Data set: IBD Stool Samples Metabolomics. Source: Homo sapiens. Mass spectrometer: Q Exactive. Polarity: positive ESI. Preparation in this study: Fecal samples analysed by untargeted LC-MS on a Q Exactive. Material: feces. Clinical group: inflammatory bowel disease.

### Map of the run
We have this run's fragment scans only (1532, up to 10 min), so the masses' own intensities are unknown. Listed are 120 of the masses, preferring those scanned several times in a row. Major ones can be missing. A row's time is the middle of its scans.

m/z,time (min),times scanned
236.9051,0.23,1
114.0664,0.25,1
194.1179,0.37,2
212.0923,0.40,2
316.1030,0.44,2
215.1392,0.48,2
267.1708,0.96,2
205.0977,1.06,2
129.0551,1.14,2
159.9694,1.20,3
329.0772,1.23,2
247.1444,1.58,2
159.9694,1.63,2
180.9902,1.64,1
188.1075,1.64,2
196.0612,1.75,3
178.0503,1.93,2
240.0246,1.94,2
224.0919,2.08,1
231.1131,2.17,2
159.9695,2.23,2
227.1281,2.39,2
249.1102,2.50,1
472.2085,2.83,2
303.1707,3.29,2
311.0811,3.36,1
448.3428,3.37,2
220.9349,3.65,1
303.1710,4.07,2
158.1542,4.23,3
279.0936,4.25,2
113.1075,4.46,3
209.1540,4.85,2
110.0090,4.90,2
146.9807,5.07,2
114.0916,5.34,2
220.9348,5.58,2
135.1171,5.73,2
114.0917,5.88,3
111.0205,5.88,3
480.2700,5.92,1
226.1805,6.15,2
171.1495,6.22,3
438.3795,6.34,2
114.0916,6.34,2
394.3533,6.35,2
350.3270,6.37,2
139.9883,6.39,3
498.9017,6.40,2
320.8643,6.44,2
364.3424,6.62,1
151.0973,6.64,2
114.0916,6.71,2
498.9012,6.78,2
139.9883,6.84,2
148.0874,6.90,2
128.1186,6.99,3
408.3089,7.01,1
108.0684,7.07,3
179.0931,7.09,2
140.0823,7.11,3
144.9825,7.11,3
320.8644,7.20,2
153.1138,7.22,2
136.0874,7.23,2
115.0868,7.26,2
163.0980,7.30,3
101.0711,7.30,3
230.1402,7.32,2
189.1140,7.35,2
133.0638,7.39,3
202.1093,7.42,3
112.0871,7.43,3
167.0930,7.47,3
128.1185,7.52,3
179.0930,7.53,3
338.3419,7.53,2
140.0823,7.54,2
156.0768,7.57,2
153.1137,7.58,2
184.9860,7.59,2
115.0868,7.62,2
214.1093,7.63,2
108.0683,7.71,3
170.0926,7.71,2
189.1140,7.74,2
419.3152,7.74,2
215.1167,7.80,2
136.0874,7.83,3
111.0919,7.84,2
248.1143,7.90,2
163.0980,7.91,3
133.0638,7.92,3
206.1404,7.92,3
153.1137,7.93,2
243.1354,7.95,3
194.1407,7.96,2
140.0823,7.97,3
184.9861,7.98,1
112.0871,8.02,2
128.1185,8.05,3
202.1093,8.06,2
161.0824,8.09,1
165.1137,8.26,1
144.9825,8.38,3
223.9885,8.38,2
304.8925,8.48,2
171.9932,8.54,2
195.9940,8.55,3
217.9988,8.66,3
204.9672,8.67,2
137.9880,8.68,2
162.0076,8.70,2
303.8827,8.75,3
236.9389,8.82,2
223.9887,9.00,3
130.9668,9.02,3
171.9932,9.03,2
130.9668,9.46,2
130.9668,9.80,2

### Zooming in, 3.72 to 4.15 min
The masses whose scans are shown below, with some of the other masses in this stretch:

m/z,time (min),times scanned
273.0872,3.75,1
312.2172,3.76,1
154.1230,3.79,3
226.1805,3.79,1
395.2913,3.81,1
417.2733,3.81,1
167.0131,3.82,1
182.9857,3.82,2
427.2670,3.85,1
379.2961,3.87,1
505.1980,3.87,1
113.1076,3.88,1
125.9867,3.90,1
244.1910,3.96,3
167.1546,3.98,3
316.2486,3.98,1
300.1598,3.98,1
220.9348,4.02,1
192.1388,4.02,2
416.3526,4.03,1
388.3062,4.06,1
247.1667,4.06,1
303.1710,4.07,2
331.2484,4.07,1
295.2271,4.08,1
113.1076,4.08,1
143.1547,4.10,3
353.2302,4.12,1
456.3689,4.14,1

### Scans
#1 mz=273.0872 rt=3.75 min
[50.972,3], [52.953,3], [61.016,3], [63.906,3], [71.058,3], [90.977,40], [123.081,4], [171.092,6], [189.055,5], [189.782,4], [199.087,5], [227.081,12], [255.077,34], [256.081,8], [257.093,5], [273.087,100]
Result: Ion C14H13N2O4+, likely [M+H]+ of C14H12N2O4; structure open. (p = 0.83).
Assigned peaks:
273.087 = precursor
255.077 = C14H11N2O3+ (loss of H2O)
227.081 = C13H11N2O2+ (loss of CH2O2)
199.087 = C12H11N2O+ (loss of C2H2O3)
189.055 = C11H9O3+ (loss of C3H4N2O)
171.092 = C11H11N2+ (loss of C3H2O4)

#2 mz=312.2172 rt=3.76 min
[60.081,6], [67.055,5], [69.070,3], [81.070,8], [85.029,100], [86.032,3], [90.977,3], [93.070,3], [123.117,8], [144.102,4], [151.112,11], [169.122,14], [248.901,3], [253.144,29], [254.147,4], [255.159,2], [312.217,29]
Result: Fragments are those of a acylcarnitine. Mass fits CAR 10:2, C17H29NO4, as [M+H]+. Double-bond position and branching are not determined.
Assigned peaks:
312.217 = precursor
253.144 = C14H21O4+ (loss of C3H9N)
169.122 = C10H17O2+ (loss of C7H13NO2)
151.112 = C10H15O+ (loss of C7H15NO3)
144.102 = C7H14NO2+ (loss of C10H16O2)
123.117 = C9H15+ (loss of C8H15NO4)
85.029 = C4H5O2+
81.070 = C6H9+
67.055 = C5H7+
60.081 = C3H10N+

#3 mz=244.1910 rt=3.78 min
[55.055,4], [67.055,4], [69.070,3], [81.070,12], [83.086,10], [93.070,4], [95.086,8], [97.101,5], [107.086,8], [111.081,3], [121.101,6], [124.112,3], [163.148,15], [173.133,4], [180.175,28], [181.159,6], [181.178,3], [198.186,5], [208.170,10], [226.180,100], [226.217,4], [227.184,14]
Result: Ion C13H26NO3+, likely [M+H]+ of C13H25NO3; structure open. (p = 0.98). Likely class: Fatty Acyls.
Structure candidates for C13H25NO3 [M+H]+, most likely first:
13-amino-13-oxotridecanoic acid, NC(=O)CCCCCCCCCCCC(=O)O (in silico), p=21%
none of these, p=79%
Assigned peaks:
226.180 = C13H24NO2+ (loss of H2O)
208.170 = C13H22NO+ (loss of 2 H2O)
198.186 = C12H24NO+ (loss of CH2O2)
181.159 = C12H21O+ (loss of CH5NO2)
180.175 = C12H22N+ (loss of CH2O2 + H2O)
173.133 = C13H17+
163.148 = C12H19+
121.101 = C9H13+
107.086 = C8H11+
97.101 = C7H13+ (loss of C6H13NO3)
95.086 = C7H11+ (loss of C6H15NO3)
93.070 = C7H9+
83.086 = C6H11+ (loss of C7H15NO3)
81.070 = C6H9+ (loss of C7H17NO3)
67.055 = C5H7+ (loss of C8H19NO3)

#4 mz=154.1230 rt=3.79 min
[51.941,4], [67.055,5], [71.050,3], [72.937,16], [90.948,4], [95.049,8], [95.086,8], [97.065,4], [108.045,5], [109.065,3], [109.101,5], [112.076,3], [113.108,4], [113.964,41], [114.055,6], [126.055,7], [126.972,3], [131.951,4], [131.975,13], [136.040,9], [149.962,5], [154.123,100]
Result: Tentative composition C9H16NO+. A better scan would help confirm this.

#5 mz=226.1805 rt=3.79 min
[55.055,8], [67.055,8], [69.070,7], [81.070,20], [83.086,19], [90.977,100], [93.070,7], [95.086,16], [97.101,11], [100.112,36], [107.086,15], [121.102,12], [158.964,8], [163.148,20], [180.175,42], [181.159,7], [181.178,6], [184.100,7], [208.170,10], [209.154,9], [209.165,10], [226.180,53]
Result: Tentative composition C13H24NO2+. (p = 0.88).
Assigned peaks:
226.180 = precursor
209.154 = C13H21O2+ (loss of NH3)
208.170 = C13H22NO+ (loss of H2O)
181.159 = C12H21O+ (loss of CH3NO)
180.175 = C12H22N+ (loss of CH2O2)
163.148 = C12H19+ (loss of CH5NO2)
121.102 = C9H13+ (loss of C4H11NO2)
107.086 = C8H11+ (loss of C5H13NO2)
100.112 = C6H14N+ (loss of C7H10O2)
97.101 = C7H13+ (loss of C6H11NO2)
95.086 = C7H11+ (loss of C6H13NO2)
93.070 = C7H9+ (loss of C6H15NO2)
83.086 = C6H11+ (loss of C7H13NO2)
81.070 = C6H9+ (loss of C7H15NO2)
69.070 = C5H9+ (loss of C8H15NO2)
67.055 = C5H7+ (loss of C8H17NO2)
55.055 = C4H7+ (loss of C9H17NO2)

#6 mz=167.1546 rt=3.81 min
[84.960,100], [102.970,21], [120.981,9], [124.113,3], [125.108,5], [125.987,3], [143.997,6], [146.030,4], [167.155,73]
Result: Tentative composition C10H19N2+. The call may need more than this one scan. Some main peaks are unassigned, so the spectrum may be mixed.

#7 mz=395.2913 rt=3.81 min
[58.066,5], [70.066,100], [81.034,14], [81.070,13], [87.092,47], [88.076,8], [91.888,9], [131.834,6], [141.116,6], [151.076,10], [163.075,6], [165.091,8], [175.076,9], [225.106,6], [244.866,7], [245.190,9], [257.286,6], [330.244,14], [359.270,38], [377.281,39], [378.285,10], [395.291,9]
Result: Ion C22H39N2O4+, likely [M+H]+ of C22H38N2O4; structure open. (p = 0.80).
Assigned peaks:
395.291 = precursor
377.281 = C22H37N2O3+ (loss of H2O)
359.270 = C22H35N2O2+ (loss of 2 H2O)
330.244 = C21H32NO2+
245.190 = C17H25O+ (loss of C5H14N2O3)
175.076 = C11H11O2+
165.091 = C10H13O2+
163.075 = C10H11O2+
151.076 = C9H11O2+
88.076 = C4H10NO+
87.092 = C4H11N2+
81.070 = C6H9+
81.034 = C5H5O+
70.066 = C4H8N+
58.066 = C3H8N+

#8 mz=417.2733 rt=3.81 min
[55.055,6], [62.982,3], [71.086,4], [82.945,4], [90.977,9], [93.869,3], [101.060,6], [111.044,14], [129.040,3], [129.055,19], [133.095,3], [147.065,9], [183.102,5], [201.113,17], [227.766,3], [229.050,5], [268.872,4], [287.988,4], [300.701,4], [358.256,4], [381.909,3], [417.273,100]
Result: Elutes with scan 7, and the two masses fit one molecule, C22H38N2O4, as [M+H]+ there and [M+Na]+ here. That would make the ion C22H38N2NaO4+.
Assigned peaks:
417.273 = precursor
201.113 = C10H17O4+
183.102 = C10H15O3+
147.065 = C6H11O4+
129.055 = C6H9O3+
111.044 = C6H7O2+
101.060 = C5H9O2+
71.086 = C5H11+
55.055 = C4H7+

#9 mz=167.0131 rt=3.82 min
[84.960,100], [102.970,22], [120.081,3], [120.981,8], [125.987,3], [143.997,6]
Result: Reads as inorganic or metal-containing ion. (p = 0.80)

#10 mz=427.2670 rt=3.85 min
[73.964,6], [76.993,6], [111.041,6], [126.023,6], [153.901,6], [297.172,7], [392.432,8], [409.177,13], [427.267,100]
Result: The ion is C21H40NaO7+. This ion alone may not settle the call.

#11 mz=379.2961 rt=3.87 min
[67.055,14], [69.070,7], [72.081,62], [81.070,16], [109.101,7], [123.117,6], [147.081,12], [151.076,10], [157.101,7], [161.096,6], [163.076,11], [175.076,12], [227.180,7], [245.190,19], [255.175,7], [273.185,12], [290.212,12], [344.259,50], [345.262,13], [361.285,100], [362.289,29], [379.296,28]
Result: Ion C22H39N2O3+, likely [M+H]+ of C22H38N2O3; structure open. (p = 0.89).
Assigned peaks:
379.296 = precursor
361.285 = C22H37N2O2+ (loss of H2O)
344.259 = C22H34NO2+ (loss of H2O + NH3)
290.212 = C18H28NO2+ (loss of C4H11NO)
245.190 = C17H25O+ (loss of C5H14N2O2)
175.076 = C11H11O2+
163.076 = C10H11O2+
161.096 = C11H13O+
157.101 = C12H13+
151.076 = C9H11O2+
147.081 = C10H11O+
123.117 = C9H15+
109.101 = C8H13+
81.070 = C6H9+
72.081 = C4H10N+
69.070 = C5H9+
67.055 = C5H7+

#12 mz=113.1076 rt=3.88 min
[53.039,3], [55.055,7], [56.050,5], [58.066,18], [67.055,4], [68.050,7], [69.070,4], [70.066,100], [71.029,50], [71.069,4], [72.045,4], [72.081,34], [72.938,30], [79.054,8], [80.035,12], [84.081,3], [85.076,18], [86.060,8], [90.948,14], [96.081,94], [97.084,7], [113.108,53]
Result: The ion is C6H13N2+. (p = 1.00).
Assigned peaks:
113.108 = precursor
96.081 = C6H10N+ (loss of NH3)
85.076 = C4H9N2+ (loss of C2H4)
72.081 = C4H10N+ (loss of C2H3N)
70.066 = C4H8N+ (loss of C2H5N)
69.070 = C5H9+ (loss of CH4N2)
68.050 = C4H6N+ (loss of C2H7N)
58.066 = C3H8N+ (loss of C3H5N)
56.050 = C3H6N+ (loss of C3H7N)
55.055 = C4H7+ (loss of C2H6N2)

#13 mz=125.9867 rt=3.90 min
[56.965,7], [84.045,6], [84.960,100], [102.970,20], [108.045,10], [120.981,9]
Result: Likely calcium adduct ion: CaC3H4NO2+. (p = 0.65)

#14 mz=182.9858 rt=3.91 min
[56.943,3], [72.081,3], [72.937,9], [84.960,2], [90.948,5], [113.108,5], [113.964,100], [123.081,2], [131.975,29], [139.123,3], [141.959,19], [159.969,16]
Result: Reads as inorganic or metal-containing ion. (p = 0.80)

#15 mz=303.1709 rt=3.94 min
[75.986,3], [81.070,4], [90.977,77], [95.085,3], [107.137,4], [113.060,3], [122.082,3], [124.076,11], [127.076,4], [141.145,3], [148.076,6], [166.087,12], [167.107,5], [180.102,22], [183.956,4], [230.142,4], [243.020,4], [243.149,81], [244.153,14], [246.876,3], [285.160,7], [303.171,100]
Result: Ion C17H23N2O3+, likely [M+H]+ of C17H22N2O3; structure open. (p = 0.89).
Structure candidates for C17H22N2O3 [M+H]+, most likely first:
CCC1=C(C)C(=O)NC1=Cc1[nH]c(C)c(CCC(=O)O)c1C, p=29%
none of these, p=71%
Assigned peaks:
303.171 = precursor
285.160 = C17H21N2O2+ (loss of H2O)
243.149 = C15H19N2O+ (loss of C2H4O2)
180.102 = C10H14NO2+ (loss of C7H9NO)
167.107 = C10H15O2+ (loss of C7H8N2O)
166.087 = C9H12NO2+ (loss of C8H11NO)
148.076 = C9H10NO+ (loss of C8H13NO2)
127.076 = C7H11O2+ (loss of C10H12N2O)
124.076 = C7H10NO+ (loss of C10H13NO2)
122.082 = C4H12NO3+ (loss of C13H11N)
113.060 = C6H9O2+ (loss of C11H14N2O)
81.070 = C6H9+

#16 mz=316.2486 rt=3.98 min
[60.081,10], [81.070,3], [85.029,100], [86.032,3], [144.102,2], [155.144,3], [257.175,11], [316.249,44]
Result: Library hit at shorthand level: CAR 10:0 | C17H33NO4 | [M+H]+.
Assigned peaks:
316.249 = precursor
257.175 = C14H25O4+ (loss of C3H9N)
155.144 = C10H19O+ (loss of C7H15NO3)
144.102 = C7H14NO2+ (loss of C10H20O2)
85.029 = C4H5O2+
81.070 = C6H9+
60.081 = C3H10N+

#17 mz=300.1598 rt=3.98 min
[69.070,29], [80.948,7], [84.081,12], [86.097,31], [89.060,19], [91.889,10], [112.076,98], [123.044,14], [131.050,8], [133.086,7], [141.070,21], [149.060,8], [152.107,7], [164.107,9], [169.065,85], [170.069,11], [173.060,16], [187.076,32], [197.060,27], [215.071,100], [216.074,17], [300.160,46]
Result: Tentatively O=C(C=CC=CC=Cc1ccc(O)c(O)c1)N1CCCCC1 (C18H21NO3, [M+H]+). (p = 0.55).
Structure candidates for C18H21NO3 [M+H]+, most likely first:
O=C(C=CC=CC=Cc1ccc(O)c(O)c1)N1CCCCC1, p=55%
none of these, p=45%
Assigned peaks:
300.160 = precursor
215.071 = C13H11O3+ (loss of C5H11N)
197.060 = C13H9O2+ (loss of C5H13NO)
187.076 = C12H11O2+ (loss of C6H11NO)
173.060 = C11H9O2+ (loss of C7H13NO)
169.065 = C12H9O+ (loss of C6H13NO2)
164.107 = C10H14NO+ (loss of C8H8O2)
152.107 = C9H14NO+ (loss of C9H8O2)
149.060 = C9H9O2+ (loss of C9H13NO)
141.070 = C11H9+ (loss of C7H13NO3)
131.050 = C9H7O+ (loss of C9H15NO2)
123.044 = C7H7O2+ (loss of C11H15NO)
112.076 = C6H10NO+ (loss of C12H12O2)
86.097 = C5H12N+
84.081 = C5H10N+
69.070 = C5H9+

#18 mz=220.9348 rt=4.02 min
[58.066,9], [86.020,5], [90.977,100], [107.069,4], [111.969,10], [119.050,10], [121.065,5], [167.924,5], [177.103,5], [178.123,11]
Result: Reads as inorganic or metal-containing ion. (p = 0.80)

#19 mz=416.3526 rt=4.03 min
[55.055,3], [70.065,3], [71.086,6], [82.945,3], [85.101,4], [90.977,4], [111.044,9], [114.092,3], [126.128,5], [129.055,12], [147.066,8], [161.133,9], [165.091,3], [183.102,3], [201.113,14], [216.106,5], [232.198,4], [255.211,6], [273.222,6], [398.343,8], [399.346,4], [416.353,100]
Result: The ion is C27H46NO2+. (p = 1.00).
Assigned peaks:
416.353 = precursor
398.343 = C27H44NO+ (loss of H2O)
273.222 = C19H29O+ (loss of C8H17NO)
255.211 = C19H27+ (loss of C8H19NO2)
165.091 = C10H13O2+
161.133 = C12H17+
126.128 = C8H16N+
114.092 = C6H12NO+
111.044 = C6H7O2+
85.101 = C6H13+
71.086 = C5H11+
70.065 = C4H8N+
55.055 = C4H7+

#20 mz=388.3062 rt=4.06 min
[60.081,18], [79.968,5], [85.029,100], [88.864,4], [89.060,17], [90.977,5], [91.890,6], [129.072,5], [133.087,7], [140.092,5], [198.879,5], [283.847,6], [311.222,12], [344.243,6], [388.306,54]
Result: Fragments are those of a acylcarnitine. Mass fits CAR 14:0;O, C21H41NO5, as [M+H]+. The places of the oxygens and of any double bond are not determined.
Assigned peaks:
388.306 = precursor
344.243 = C18H34NO5+ (loss of C3H8)
311.222 = C18H31O4+
85.029 = C4H5O2+
60.081 = C3H10N+

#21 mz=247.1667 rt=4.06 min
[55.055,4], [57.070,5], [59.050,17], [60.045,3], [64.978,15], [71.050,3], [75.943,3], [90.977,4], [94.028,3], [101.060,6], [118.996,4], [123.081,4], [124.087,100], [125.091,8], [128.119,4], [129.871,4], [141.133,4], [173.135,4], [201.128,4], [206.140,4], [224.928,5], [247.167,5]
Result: The ion is C12H19N6+. (p = 0.92).
Assigned peaks:
247.167 = precursor
124.087 = C6H10N3+ (loss of C6H9N3)
57.070 = C4H9+ (loss of C8H10N6)

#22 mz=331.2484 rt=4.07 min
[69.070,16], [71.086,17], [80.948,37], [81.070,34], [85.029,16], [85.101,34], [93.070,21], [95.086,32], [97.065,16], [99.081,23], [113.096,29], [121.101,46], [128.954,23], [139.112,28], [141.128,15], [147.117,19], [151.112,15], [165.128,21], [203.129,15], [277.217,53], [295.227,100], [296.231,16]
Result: Ion C18H35O5+, likely [M+H]+ of C18H34O5; structure open. (p = 0.95).
Assigned peaks:
295.227 = C18H31O3+ (loss of 2 H2O)
277.217 = C18H29O2+ (loss of 3 H2O)
203.129 = C10H19O4+ (loss of C8H16O)
165.128 = C11H17O+
151.112 = C10H15O+
147.117 = C11H15+
141.128 = C9H17O+ (loss of C9H18O4)
139.112 = C9H15O+ (loss of C9H20O4)
121.101 = C9H13+
113.096 = C7H13O+
99.081 = C6H11O+
97.065 = C6H9O+
95.086 = C7H11+
93.070 = C7H9+
85.101 = C6H13+
85.029 = C4H5O2+
81.070 = C6H9+
71.086 = C5H11+
69.070 = C5H9+

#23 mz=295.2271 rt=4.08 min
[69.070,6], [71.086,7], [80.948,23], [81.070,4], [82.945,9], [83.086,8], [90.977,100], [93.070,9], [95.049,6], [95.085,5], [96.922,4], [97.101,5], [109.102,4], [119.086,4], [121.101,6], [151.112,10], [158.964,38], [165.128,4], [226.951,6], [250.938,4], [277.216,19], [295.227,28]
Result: Appears at about the same time as scan 22, and the two masses fit one molecule, C18H34O5, as [M+H]+ there and [M+H-2H2O]+ here. So this ion is probably C18H31O3+.

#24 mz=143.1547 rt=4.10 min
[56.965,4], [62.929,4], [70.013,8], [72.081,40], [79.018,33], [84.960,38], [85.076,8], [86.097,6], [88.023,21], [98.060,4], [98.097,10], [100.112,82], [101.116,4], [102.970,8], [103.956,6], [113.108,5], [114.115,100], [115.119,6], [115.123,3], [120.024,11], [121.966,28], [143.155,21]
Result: Ion C8H19N2+, likely [M+H]+ of C8H18N2; structure open. (p = 0.74).
Assigned peaks:
143.155 = precursor
113.108 = C6H13N2+ (loss of C2H6)
100.112 = C6H14N+ (loss of C2H5N)
98.097 = C6H12N+ (loss of C2H7N)
86.097 = C5H12N+ (loss of C3H7N)
85.076 = C4H9N2+ (loss of C4H10)
72.081 = C4H10N+ (loss of C4H9N)

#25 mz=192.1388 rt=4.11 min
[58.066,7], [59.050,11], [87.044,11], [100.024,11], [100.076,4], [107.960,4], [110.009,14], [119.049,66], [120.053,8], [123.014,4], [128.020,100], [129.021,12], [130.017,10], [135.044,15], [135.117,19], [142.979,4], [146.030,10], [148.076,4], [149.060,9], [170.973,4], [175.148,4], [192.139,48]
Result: Tentative composition C12H18NO+. Some main peaks are unassigned, so the spectrum may be mixed.

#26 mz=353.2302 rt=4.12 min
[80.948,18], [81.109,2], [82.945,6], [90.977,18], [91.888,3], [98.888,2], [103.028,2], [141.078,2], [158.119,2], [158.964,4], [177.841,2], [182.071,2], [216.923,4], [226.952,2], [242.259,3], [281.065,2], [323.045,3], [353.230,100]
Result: Appears at about the same time as scan 22, and the two masses fit one molecule, C18H34O5, as [M+H]+ there and [M+Na]+ here. The ion is then C18H34NaO5+.

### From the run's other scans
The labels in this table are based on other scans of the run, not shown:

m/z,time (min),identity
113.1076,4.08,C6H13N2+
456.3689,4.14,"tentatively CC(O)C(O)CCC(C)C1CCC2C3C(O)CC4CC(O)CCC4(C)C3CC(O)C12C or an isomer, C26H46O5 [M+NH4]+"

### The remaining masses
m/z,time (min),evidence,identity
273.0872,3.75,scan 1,probably C14H12N2O4 [M+H]+
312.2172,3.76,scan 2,"CAR 10:2, C17H29NO4 [M+H]+"
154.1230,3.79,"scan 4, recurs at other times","tentatively C9H16NO+ (perhaps background, or a peak's tail)"
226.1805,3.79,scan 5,tentatively C13H24NO2+
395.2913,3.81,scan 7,probably C22H38N2O4 [M+H]+
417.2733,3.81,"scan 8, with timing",probably [M+Na]+ of the molecule that gives 395.2913 (C22H38N2O4)
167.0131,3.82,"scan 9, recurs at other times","probably an inorganic or metal-containing ion (perhaps background, or a peak's tail)"
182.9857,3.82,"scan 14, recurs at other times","probably an inorganic or metal-containing ion (perhaps background, or a peak's tail)"
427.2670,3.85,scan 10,probably C21H40NaO7+
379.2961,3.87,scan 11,probably C22H38N2O3 [M+H]+
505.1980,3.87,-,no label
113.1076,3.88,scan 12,C6H13N2+
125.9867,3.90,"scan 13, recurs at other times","probably a calcium adduct ion (perhaps background, or a peak's tail)"
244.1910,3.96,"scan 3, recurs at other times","probably C13H25NO3 [M+H]+ (perhaps background, or a peak's tail)"
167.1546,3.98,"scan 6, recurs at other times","tentatively C10H19N2+ (the spectrum may be mixed) (perhaps background, or a peak's tail)"
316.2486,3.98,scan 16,"putatively CAR 10:0, C17H33NO4 [M+H]+"
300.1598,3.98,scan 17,"tentatively O=C(C=CC=CC=Cc1ccc(O)c(O)c1)N1CCCCC1, C18H21NO3 [M+H]+"
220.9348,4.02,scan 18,probably an inorganic or metal-containing ion
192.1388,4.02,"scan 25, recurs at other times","tentatively C12H18NO+ (the spectrum may be mixed) (perhaps background, or a peak's tail)"
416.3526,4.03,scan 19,C27H46NO2+
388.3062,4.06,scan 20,"CAR 14:0;O, C21H41NO5 [M+H]+"
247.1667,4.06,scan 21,C12H19N6+
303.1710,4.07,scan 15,probably C17H22N2O3 [M+H]+
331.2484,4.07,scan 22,probably C18H34O5 [M+H]+
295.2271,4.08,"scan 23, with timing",probably [M+H-2H2O]+ of the molecule that gives 331.2484 (C18H34O5)
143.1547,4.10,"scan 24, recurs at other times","probably C8H18N2 [M+H]+ (perhaps background, or a peak's tail)"
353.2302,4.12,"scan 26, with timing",probably [M+Na]+ of the molecule that gives 331.2484 (C18H34O5)

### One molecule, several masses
- At 3.81 min, 2 masses probably come from one molecule, C22H38N2O4: 395.2913 [M+H]+ and 417.2733 [M+Na]+.
- At 4.07 min, 3 masses probably come from one molecule, C18H34O5: 331.2484 [M+H]+, 353.2302 [M+Na]+ and 295.2271 [M+H-2H2O]+.